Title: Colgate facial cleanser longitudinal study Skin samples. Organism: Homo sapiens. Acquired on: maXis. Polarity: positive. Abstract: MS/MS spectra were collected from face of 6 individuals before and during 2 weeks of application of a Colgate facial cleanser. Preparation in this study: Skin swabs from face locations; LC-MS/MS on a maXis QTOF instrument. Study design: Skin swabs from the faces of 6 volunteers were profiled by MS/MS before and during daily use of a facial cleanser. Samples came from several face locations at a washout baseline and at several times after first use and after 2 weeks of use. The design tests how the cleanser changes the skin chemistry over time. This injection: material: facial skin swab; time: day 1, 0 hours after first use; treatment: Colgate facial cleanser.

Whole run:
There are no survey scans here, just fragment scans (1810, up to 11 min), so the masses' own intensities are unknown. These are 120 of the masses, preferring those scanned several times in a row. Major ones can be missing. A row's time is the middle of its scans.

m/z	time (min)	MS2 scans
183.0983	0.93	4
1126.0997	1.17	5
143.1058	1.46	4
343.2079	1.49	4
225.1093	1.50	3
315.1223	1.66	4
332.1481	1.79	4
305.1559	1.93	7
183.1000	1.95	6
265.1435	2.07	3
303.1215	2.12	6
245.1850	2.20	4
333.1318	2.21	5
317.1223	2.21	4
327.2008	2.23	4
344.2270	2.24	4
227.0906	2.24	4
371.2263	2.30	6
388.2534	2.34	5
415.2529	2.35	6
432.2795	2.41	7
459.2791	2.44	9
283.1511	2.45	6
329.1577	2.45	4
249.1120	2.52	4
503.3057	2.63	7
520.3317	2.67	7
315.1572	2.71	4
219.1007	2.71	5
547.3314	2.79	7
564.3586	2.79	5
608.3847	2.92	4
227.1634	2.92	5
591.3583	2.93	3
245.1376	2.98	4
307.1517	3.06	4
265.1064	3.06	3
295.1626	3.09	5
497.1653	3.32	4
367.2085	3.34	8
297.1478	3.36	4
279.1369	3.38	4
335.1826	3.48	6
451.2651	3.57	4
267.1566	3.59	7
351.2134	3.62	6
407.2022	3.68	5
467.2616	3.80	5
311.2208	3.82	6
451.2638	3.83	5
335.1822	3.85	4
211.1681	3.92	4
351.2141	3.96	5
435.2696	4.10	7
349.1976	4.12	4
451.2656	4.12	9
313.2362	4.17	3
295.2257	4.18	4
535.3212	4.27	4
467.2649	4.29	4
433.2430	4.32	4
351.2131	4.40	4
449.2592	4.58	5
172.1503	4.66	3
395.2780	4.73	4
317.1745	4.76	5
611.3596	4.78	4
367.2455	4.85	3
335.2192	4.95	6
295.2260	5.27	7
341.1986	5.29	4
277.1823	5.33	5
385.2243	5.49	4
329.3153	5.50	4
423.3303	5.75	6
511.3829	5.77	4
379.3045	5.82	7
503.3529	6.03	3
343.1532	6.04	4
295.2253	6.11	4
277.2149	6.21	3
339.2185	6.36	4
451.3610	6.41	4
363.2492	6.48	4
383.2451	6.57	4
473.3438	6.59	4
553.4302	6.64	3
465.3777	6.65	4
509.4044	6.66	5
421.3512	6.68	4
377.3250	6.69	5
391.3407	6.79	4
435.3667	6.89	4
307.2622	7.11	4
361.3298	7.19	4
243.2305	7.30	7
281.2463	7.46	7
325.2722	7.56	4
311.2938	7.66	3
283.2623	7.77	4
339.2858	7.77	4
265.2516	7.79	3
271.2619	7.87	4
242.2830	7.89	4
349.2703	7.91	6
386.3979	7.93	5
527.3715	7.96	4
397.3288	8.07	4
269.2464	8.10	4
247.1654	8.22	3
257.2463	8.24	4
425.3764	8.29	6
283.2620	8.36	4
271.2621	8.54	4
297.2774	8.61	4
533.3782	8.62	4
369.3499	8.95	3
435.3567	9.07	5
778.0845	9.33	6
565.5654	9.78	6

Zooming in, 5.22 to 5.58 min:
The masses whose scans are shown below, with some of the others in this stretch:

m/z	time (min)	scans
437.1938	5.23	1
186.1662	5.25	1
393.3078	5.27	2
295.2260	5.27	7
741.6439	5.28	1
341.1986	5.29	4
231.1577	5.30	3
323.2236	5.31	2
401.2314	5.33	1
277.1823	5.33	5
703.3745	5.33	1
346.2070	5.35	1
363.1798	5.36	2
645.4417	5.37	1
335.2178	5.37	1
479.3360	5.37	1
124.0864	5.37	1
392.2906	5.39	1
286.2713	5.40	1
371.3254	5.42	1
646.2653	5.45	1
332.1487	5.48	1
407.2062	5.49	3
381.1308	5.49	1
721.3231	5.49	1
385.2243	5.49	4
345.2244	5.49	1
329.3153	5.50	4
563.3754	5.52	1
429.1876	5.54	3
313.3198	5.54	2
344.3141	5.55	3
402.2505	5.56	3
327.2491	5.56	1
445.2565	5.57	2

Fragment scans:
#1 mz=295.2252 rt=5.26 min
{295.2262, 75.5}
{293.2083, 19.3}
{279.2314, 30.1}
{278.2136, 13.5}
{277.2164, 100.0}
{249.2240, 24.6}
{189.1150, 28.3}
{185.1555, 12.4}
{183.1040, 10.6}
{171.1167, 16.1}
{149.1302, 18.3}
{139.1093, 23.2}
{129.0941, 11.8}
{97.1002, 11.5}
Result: Ion formula C18H31O3+; adduct and structure open.

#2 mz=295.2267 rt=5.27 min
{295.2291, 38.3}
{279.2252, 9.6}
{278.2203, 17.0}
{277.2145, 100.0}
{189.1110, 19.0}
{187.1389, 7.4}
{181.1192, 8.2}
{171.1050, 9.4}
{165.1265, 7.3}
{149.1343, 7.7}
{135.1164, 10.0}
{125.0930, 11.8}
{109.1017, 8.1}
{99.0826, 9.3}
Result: Ion formula C18H31O3+; adduct and structure open. (p = 1.00).
Fragment ions: 295.2291 precursor; 277.2145 C18H29O2+ loss of H2O; 165.1265 C11H17O+; 135.1164 C10H15+; 109.1017 C8H13+

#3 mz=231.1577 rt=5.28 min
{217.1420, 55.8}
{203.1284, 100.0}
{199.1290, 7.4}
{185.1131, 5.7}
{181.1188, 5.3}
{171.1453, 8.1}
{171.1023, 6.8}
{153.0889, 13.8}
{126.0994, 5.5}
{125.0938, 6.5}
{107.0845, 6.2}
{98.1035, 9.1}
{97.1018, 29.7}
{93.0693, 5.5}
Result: Tentatively 9-O-ethyl 1-O-methyl nonanedioate, CCOC(=O)CCCCCCCC(=O)OC (C12H22O4, [M+H]+). (p = 0.62). Class: Fatty Acyls.
Fragment ions: 217.1420 C11H21O4+ loss of CH2; 203.1284 C10H19O4+ loss of C2H4; 171.1023 C9H15O3+ loss of C3H8O; 107.0845 C8H11+; 97.1018 C7H13+; 93.0693 C7H9+
Ranked candidates for C12H22O4 [M+H]+: 9-O-ethyl 1-O-methyl nonanedioate, CCOC(=O)CCCCCCCC(=O)OC 0.62; none of these 0.38

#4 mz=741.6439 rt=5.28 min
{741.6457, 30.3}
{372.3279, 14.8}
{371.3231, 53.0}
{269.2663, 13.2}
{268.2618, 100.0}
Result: Best ion formula, uncertain: C42H85N4O6+. (p = 0.81)

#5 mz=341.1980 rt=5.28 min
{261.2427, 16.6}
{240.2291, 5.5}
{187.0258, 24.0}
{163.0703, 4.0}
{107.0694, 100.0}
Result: Tentatively 2-(2-undecoxyethoxy)ethyl hydrogen sulfate, CCCCCCCCCCCOCCOCCOS(=O)(=O)O or a related isomer (C15H32O6S, [M+H]+). A better scan would help confirm this. (p = 0.60).
Fragment ions: 261.2427 C15H33O3+ loss of SO3; 187.0258 C4H11O6S+; 107.0694 C4H11O3+

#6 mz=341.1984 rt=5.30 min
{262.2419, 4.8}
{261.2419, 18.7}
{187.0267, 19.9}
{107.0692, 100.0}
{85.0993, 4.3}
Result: Tentatively 2-(2-undecoxyethoxy)ethyl hydrogen sulfate, CCCCCCCCCCCOCCOCCOS(=O)(=O)O or a related isomer (C15H32O6S, [M+H]+). (p = 0.59). Class: Organic sulfuric acids and derivatives.
Fragment ions: 261.2419 C15H33O3+ loss of SO3; 187.0267 C4H11O6S+; 107.0692 C4H11O3+

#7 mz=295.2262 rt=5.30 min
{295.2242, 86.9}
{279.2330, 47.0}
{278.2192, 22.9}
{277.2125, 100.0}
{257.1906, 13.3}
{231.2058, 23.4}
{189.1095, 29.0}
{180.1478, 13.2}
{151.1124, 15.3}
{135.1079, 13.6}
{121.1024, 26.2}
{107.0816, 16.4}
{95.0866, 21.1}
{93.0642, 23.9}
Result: Ion formula C18H31O3+; adduct and structure open.

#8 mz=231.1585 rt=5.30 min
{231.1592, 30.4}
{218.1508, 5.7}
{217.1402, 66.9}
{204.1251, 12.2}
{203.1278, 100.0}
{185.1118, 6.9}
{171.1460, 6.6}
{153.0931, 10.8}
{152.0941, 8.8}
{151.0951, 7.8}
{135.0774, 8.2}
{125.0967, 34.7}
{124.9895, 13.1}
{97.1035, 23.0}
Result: Best ion formula, uncertain: C12H23O4+. A better scan would help confirm this. (p = 0.70).
Fragment ions: 231.1592 precursor; 203.1278 C10H19O4+ loss of C2H4; 151.0951 C6H15O4+ loss of C6H8; 125.0967 C8H13O+
Ranked candidates for C12H22O4 [M+H]+: 9-O-ethyl 1-O-methyl nonanedioate, CCOC(=O)CCCCCCCC(=O)OC 0.13; ethyl 5-acetyloxyoctanoate, CCCC(CCCC(=O)OCC)OC(C)=O 0.04; none of these 0.83

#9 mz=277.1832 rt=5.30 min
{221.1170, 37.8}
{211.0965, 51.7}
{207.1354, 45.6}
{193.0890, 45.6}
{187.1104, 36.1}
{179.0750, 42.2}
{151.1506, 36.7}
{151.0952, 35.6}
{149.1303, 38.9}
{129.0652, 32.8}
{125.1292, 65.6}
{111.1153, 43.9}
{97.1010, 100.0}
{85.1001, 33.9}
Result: Best ion formula, uncertain: C14H29O3S+. A better scan would help confirm this. Some main peaks are unassigned, so the spectrum may be mixed.

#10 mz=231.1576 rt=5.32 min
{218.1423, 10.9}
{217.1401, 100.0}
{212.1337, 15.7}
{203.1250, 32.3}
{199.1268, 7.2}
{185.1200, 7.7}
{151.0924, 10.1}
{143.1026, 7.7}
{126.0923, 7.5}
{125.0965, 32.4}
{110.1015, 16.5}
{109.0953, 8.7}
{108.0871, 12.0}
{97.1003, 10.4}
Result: Best ion formula, uncertain: C12H23O4+. A better scan would help confirm this. Some main peaks are unassigned, so the spectrum may be mixed.

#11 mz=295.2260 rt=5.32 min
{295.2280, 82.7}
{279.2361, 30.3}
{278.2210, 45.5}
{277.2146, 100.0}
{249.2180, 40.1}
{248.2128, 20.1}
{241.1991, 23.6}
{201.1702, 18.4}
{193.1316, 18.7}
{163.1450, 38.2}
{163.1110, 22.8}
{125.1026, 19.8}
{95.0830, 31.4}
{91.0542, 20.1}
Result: Ion formula C18H31O3+; adduct and structure open.

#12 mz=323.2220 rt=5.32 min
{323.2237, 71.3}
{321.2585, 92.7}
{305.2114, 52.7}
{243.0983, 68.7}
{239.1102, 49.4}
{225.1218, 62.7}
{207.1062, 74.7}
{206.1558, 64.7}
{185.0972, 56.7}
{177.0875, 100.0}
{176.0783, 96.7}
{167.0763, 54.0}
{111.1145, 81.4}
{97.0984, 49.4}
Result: Mass differences fit H2O to 305.2114. No formula scored well. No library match.

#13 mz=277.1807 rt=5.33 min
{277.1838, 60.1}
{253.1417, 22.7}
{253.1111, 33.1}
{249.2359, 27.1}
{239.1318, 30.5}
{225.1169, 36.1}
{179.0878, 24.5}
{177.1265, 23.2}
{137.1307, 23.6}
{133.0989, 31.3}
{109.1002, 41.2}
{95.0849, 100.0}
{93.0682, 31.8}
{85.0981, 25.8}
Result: Best ion formula, uncertain: C14H29O3S+. A better scan would help confirm this. Some main peaks are unassigned, so the spectrum may be mixed.

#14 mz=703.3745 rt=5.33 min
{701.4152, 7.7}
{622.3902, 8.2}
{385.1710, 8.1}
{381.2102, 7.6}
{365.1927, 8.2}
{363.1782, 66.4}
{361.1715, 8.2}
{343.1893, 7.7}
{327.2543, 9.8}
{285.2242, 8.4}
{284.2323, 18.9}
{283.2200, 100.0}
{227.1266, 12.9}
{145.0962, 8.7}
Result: Elutes with scan 5, and the two masses fit one molecule, C15H32O6S, as [M+H]+ there and [2M+Na]+ here. That would make the ion C30H64NaO12S2+.

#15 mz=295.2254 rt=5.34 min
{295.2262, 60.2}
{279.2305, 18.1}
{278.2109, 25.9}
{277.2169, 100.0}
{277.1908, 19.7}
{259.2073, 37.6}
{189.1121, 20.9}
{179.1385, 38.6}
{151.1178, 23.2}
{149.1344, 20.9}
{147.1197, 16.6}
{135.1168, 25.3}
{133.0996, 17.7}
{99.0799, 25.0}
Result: Ion formula C18H31O3+; adduct and structure open.

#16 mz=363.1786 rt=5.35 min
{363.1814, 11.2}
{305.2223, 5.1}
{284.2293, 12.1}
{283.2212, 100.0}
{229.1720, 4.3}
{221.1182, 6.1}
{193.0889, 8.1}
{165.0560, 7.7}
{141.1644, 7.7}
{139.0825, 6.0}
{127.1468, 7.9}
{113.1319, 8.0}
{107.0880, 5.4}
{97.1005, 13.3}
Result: Comes out with scan 5, and together they fit one molecule, C15H32O6S, as [M+H]+ there and [M+Na]+ here. The ion is then C15H32NaO6S+.

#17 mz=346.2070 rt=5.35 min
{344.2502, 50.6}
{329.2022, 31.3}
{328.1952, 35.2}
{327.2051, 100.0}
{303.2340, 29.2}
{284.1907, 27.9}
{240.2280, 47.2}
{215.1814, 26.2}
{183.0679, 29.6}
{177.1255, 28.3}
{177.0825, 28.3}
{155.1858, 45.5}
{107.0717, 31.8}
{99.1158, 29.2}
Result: Mass differences fit H2O to 328.1952. By mass alone: 99.1158 C7H15+. No formula scored well. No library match.

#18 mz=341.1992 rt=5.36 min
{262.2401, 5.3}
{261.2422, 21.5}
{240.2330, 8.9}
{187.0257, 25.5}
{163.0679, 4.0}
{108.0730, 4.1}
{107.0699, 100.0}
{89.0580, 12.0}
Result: Tentatively 2-(2-undecoxyethoxy)ethyl hydrogen sulfate, CCCCCCCCCCCOCCOCCOS(=O)(=O)O or a related isomer (C15H32O6S, [M+H]+). A better scan would help confirm this. (p = 0.54).
Fragment ions: 261.2422 C15H33O3+ loss of SO3; 187.0257 C4H11O6S+; 107.0699 C4H11O3+

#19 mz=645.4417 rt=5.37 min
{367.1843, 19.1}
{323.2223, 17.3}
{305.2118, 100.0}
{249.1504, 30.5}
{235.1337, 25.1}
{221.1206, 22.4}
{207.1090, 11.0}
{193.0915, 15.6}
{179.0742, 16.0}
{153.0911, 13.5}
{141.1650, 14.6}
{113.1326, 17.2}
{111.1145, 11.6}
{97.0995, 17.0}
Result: Ion formula C32H69O8S2+; adduct and structure open. (p = 0.95).
Fragment ions: 249.1504 C12H25O3S+; 235.1337 C14H19O3+; 221.1206 C10H21O3S+; 179.0742 C7H15O3S+; 153.0911 C9H13O2+; 113.1326 C8H17+

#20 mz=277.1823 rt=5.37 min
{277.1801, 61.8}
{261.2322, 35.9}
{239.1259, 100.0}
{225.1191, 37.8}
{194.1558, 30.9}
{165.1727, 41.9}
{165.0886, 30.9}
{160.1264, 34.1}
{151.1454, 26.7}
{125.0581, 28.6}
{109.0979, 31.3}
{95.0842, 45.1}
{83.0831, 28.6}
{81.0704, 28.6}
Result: Best ion formula, uncertain: C14H29O3S+. A better scan would help confirm this. Some main peaks are unassigned, so the spectrum may be mixed.

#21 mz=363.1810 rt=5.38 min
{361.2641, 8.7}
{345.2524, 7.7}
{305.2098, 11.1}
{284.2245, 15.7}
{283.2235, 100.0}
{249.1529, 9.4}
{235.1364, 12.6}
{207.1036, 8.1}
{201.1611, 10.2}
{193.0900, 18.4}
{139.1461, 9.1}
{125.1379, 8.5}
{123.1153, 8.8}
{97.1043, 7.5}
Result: Comes out with scan 5, and together they fit one molecule, C15H32O6S, as [M+H]+ there and [M+Na]+ here. That would make the ion C15H32NaO6S+.
Fragment ions: 283.2235 C15H32NaO3+ loss of SO3; 249.1529 C12H25O3S+; 235.1364 C11H23O3S+; 207.1036 C9H19O3S+; 193.0900 C8H17O3S+
Ranked candidates for C15H32O6S [M+Na]+: 2-(2-undecoxyethoxy)ethyl hydrogen sulfate, CCCCCCCCCCCOCCOCCOS(=O)(=O)O 0.18; (3-dodecoxy-2-hydroxypropyl) hydrogen sulfate, CCCCCCCCCCCCOCC(O)COS(=O)(=O)O 0.09; (2-dodecoxy-3-hydroxypropyl) hydrogen sulfate, CCCCCCCCCCCCOC(CO)COS(=O)(=O)O 0.03; none of these 0.70

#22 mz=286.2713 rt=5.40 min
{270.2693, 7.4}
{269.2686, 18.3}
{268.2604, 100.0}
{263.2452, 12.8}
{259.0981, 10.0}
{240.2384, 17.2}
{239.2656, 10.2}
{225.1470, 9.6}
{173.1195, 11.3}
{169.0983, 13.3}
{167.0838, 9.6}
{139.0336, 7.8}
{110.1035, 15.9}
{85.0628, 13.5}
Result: Best ion formula, uncertain: C17H36NO2+.

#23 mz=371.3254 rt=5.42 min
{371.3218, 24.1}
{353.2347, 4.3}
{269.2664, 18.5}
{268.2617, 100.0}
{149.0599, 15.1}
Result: Best ion formula, uncertain: C21H43N2O3+. A better scan would help confirm this. (p = 0.81).
Fragment ions: 371.3218 precursor; 268.2617 C17H34NO+; 149.0599 C9H9O2+

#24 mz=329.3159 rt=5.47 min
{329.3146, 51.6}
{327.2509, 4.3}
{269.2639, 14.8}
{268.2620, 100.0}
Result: C19H41N2O2+; most likely C19H40N2O2 as [M+H]+. No structure assigned. A better scan would help confirm this. (p = 0.89).
Fragment ions: 329.3146 precursor; 268.2620 C17H34NO+ loss of C2H7NO
Ranked candidates for C19H40N2O2 [M+H]+: N,N-dimethyl-3-(tetradecanoylamino)propan-1-amine oxide, CCCCCCCCCCCCCC(=O)NCCC[N+](C)(C)[O-] 0.42; none of these 0.58

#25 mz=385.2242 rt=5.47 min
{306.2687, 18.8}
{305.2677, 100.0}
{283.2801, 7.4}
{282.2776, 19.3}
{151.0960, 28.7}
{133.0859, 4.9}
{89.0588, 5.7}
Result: Tentatively 2-[2-(2-undecoxyethoxy)ethoxy]ethyl hydrogen sulfate, CCCCCCCCCCCOCCOCCOCCOS(=O)(=O)O or a related isomer (C17H36O7S, [M+H]+). (p = 0.62). Class: Organic sulfuric acids and derivatives. A better scan would help confirm this.
Fragment ions: 305.2677 C17H37O4+ loss of SO3; 151.0960 C6H15O4+; 133.0859 C6H13O3+; 89.0588 C4H9O2+

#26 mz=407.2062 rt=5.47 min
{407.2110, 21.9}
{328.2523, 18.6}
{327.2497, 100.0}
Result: Elutes with scan 25, and together they fit one molecule, C17H36O7S, as [M+H]+ there and [M+Na]+ here. That would make the ion C17H36NaO7S+.
Fragment ions: 407.2110 precursor; 327.2497 C17H36NaO4+ loss of SO3
Ranked candidates for C17H36O7S [M+Na]+: 2-[2-(2-undecoxyethoxy)ethoxy]ethyl hydrogen sulfate, CCCCCCCCCCCOCCOCCOCCOS(=O)(=O)O 0.45; none of these 0.55

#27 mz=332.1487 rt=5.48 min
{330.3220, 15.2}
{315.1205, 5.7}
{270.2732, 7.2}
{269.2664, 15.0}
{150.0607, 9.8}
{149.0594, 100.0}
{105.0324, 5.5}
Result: C18H22NO5+; most likely C18H18O5 as [M+NH4]+. No structure assigned. A better scan would help confirm this. (p = 0.71).
Fragment ions: 315.1205 C18H19O5+ loss of NH3; 149.0594 C9H9O2+; 105.0324 C7H5O+
Ranked candidates for C18H18O5 [M+NH4]+: Diethylene glycol dibenzoate, O=C(OCCOCCOC(=O)c1ccccc1)c1ccccc1 0.32; none of these 0.68

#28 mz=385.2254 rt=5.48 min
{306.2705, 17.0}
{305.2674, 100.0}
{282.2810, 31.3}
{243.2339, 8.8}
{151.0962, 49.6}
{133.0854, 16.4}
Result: Tentatively 2-[2-(2-undecoxyethoxy)ethoxy]ethyl hydrogen sulfate, CCCCCCCCCCCOCCOCCOCCOS(=O)(=O)O or a related isomer (C17H36O7S, [M+H]+). (p = 0.60). Class: Organic sulfuric acids and derivatives.
Fragment ions: 305.2674 C17H37O4+ loss of SO3; 151.0962 C6H15O4+; 133.0854 C6H13O3+

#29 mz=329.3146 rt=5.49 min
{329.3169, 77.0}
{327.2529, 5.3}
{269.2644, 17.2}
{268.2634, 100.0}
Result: C19H41N2O2+; most likely C19H40N2O2 as [M+H]+. No structure assigned. A better scan would help confirm this. (p = 0.90).
Fragment ions: 329.3169 precursor; 268.2634 C17H34NO+ loss of C2H7NO
Ranked candidates for C19H40N2O2 [M+H]+: N,N-dimethyl-3-(tetradecanoylamino)propan-1-amine oxide, CCCCCCCCCCCCCC(=O)NCCC[N+](C)(C)[O-] 0.42; none of these 0.58

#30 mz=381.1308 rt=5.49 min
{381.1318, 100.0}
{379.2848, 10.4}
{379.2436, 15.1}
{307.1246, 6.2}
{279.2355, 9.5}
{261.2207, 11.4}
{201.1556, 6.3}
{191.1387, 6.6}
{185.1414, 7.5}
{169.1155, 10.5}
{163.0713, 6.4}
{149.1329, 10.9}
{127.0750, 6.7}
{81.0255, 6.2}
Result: Best ion formula, uncertain: C20H22NaO6+. A better scan would help confirm this.

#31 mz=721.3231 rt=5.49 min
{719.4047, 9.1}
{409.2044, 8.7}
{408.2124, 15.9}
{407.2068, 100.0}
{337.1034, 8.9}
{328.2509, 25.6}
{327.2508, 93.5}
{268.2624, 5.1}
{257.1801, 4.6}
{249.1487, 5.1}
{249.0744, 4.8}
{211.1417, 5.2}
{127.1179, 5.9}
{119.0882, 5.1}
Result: No formula scored well. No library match.

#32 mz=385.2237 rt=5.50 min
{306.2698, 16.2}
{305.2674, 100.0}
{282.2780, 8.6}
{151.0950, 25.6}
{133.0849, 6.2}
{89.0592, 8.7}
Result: Tentatively 2-[2-(2-undecoxyethoxy)ethoxy]ethyl hydrogen sulfate, CCCCCCCCCCCOCCOCCOCCOS(=O)(=O)O or a related isomer (C17H36O7S, [M+H]+). (p = 0.62). Class: Organic sulfuric acids and derivatives.
Fragment ions: 305.2674 C17H37O4+ loss of SO3; 151.0950 C6H15O4+; 133.0849 C6H13O3+; 89.0592 C4H9O2+

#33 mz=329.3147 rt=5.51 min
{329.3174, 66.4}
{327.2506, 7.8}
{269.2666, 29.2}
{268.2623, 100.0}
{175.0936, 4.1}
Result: Ion formula C19H41N2O2+; adduct and structure open. A better scan would help confirm this. (p = 0.92).
Fragment ions: 329.3174 precursor; 268.2623 C17H34NO+ loss of C2H7NO
Ranked candidates for C19H40N2O2 [M+H]+: N,N-dimethyl-3-(tetradecanoylamino)propan-1-amine oxide, CCCCCCCCCCCCCC(=O)NCCC[N+](C)(C)[O-] 0.25; none of these 0.75

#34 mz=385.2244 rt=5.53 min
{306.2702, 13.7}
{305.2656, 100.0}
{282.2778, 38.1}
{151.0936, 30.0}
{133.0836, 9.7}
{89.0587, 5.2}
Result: Tentatively 2-[2-(2-undecoxyethoxy)ethoxy]ethyl hydrogen sulfate, CCCCCCCCCCCOCCOCCOCCOS(=O)(=O)O or a related isomer (C17H36O7S, [M+H]+). A better scan would help confirm this. (p = 0.61).
Fragment ions: 305.2656 C17H37O4+ loss of SO3; 89.0587 C4H9O2+

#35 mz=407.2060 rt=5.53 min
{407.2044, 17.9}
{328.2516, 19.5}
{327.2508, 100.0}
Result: Appears at about the same time as scan 25, and together they fit one molecule, C17H36O7S, as [M+H]+ there and [M+Na]+ here. That would make the ion C17H36NaO7S+.
Fragment ions: 407.2044 precursor; 327.2508 C17H36NaO4+ loss of SO3
Ranked candidates for C17H36O7S [M+Na]+: 2-[2-(2-undecoxyethoxy)ethoxy]ethyl hydrogen sulfate, CCCCCCCCCCCOCCOCCOCCOS(=O)(=O)O 0.36; none of these 0.64

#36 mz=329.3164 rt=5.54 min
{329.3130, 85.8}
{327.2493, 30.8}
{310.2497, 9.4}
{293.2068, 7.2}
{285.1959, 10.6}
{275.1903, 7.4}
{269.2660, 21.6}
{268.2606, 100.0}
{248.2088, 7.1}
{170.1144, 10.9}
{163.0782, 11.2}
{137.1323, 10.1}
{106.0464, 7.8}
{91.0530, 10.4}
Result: Ion formula C19H41N2O2+; adduct and structure open. A better scan would help confirm this. Some main peaks are unassigned, so the spectrum may be mixed.

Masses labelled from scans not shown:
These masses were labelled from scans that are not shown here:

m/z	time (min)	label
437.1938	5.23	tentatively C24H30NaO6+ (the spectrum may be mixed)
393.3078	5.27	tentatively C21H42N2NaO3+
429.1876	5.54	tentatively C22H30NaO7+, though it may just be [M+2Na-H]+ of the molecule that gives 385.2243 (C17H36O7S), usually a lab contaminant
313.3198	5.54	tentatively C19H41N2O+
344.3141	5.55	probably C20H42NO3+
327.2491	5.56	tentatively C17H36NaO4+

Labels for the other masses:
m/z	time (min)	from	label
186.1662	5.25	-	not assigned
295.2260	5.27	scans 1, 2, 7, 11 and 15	probably C18H31O3+
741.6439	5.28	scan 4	tentatively C42H85N4O6+
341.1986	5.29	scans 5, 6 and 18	tentatively 2-(2-undecoxyethoxy)ethyl hydrogen sulfate or an isomer, C15H32O6S [M+H]+, usually a lab contaminant
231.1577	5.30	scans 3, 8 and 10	tentatively 9-O-ethyl 1-O-methyl nonanedioate, C12H22O4 [M+H]+
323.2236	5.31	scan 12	not assigned
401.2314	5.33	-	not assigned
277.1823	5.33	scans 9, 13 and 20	tentatively C14H29O3S+ (the spectrum may be mixed)
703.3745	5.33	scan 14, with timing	probably [2M+Na]+ of the molecule that gives 341.1986 (tentatively 2-(2-undecoxyethoxy)ethyl hydrogen sulfate or an isomer), usually a lab contaminant
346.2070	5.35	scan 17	not assigned
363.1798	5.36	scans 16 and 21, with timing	probably [M+Na]+ of the molecule that gives 341.1986 (tentatively 2-(2-undecoxyethoxy)ethyl hydrogen sulfate or an isomer), usually a lab contaminant
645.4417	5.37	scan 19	C32H69O8S2+
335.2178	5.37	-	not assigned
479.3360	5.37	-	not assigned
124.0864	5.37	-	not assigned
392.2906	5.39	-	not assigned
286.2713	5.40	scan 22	tentatively C17H36NO2+
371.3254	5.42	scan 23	tentatively C21H43N2O3+
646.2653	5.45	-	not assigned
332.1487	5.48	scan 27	probably C18H18O5 [M+NH4]+
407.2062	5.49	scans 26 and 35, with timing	probably [M+Na]+ of the molecule that gives 385.2243 (C17H36O7S), usually a lab contaminant
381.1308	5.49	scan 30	tentatively C20H22NaO6+
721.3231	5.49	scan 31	not assigned
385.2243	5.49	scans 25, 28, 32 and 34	tentatively 2-[2-(2-undecoxyethoxy)ethoxy]ethyl hydrogen sulfate or an isomer, C17H36O7S [M+H]+, usually a lab contaminant
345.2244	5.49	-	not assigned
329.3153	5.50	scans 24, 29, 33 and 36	probably C19H40N2O2 [M+H]+
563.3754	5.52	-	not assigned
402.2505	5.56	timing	probably [M+NH4]+ of the molecule that gives 385.2243 (C17H36O7S), usually a lab contaminant
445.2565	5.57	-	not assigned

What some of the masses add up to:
- At 5.29 min, 3 masses probably come from one molecule, tentatively 2-(2-undecoxyethoxy)ethyl hydrogen sulfate or an isomer (C15H32O6S), usually a lab contaminant: 341.1986 [M+H]+, 363.1798 [M+Na]+ and 703.3745 [2M+Na]+.
- At 5.49 min, 3 masses probably come from one molecule, tentatively 2-[2-(2-undecoxyethoxy)ethoxy]ethyl hydrogen sulfate or an isomer (C17H36O7S), usually a lab contaminant: 385.2243 [M+H]+, 407.2062 [M+Na]+ and 402.2505 [M+NH4]+.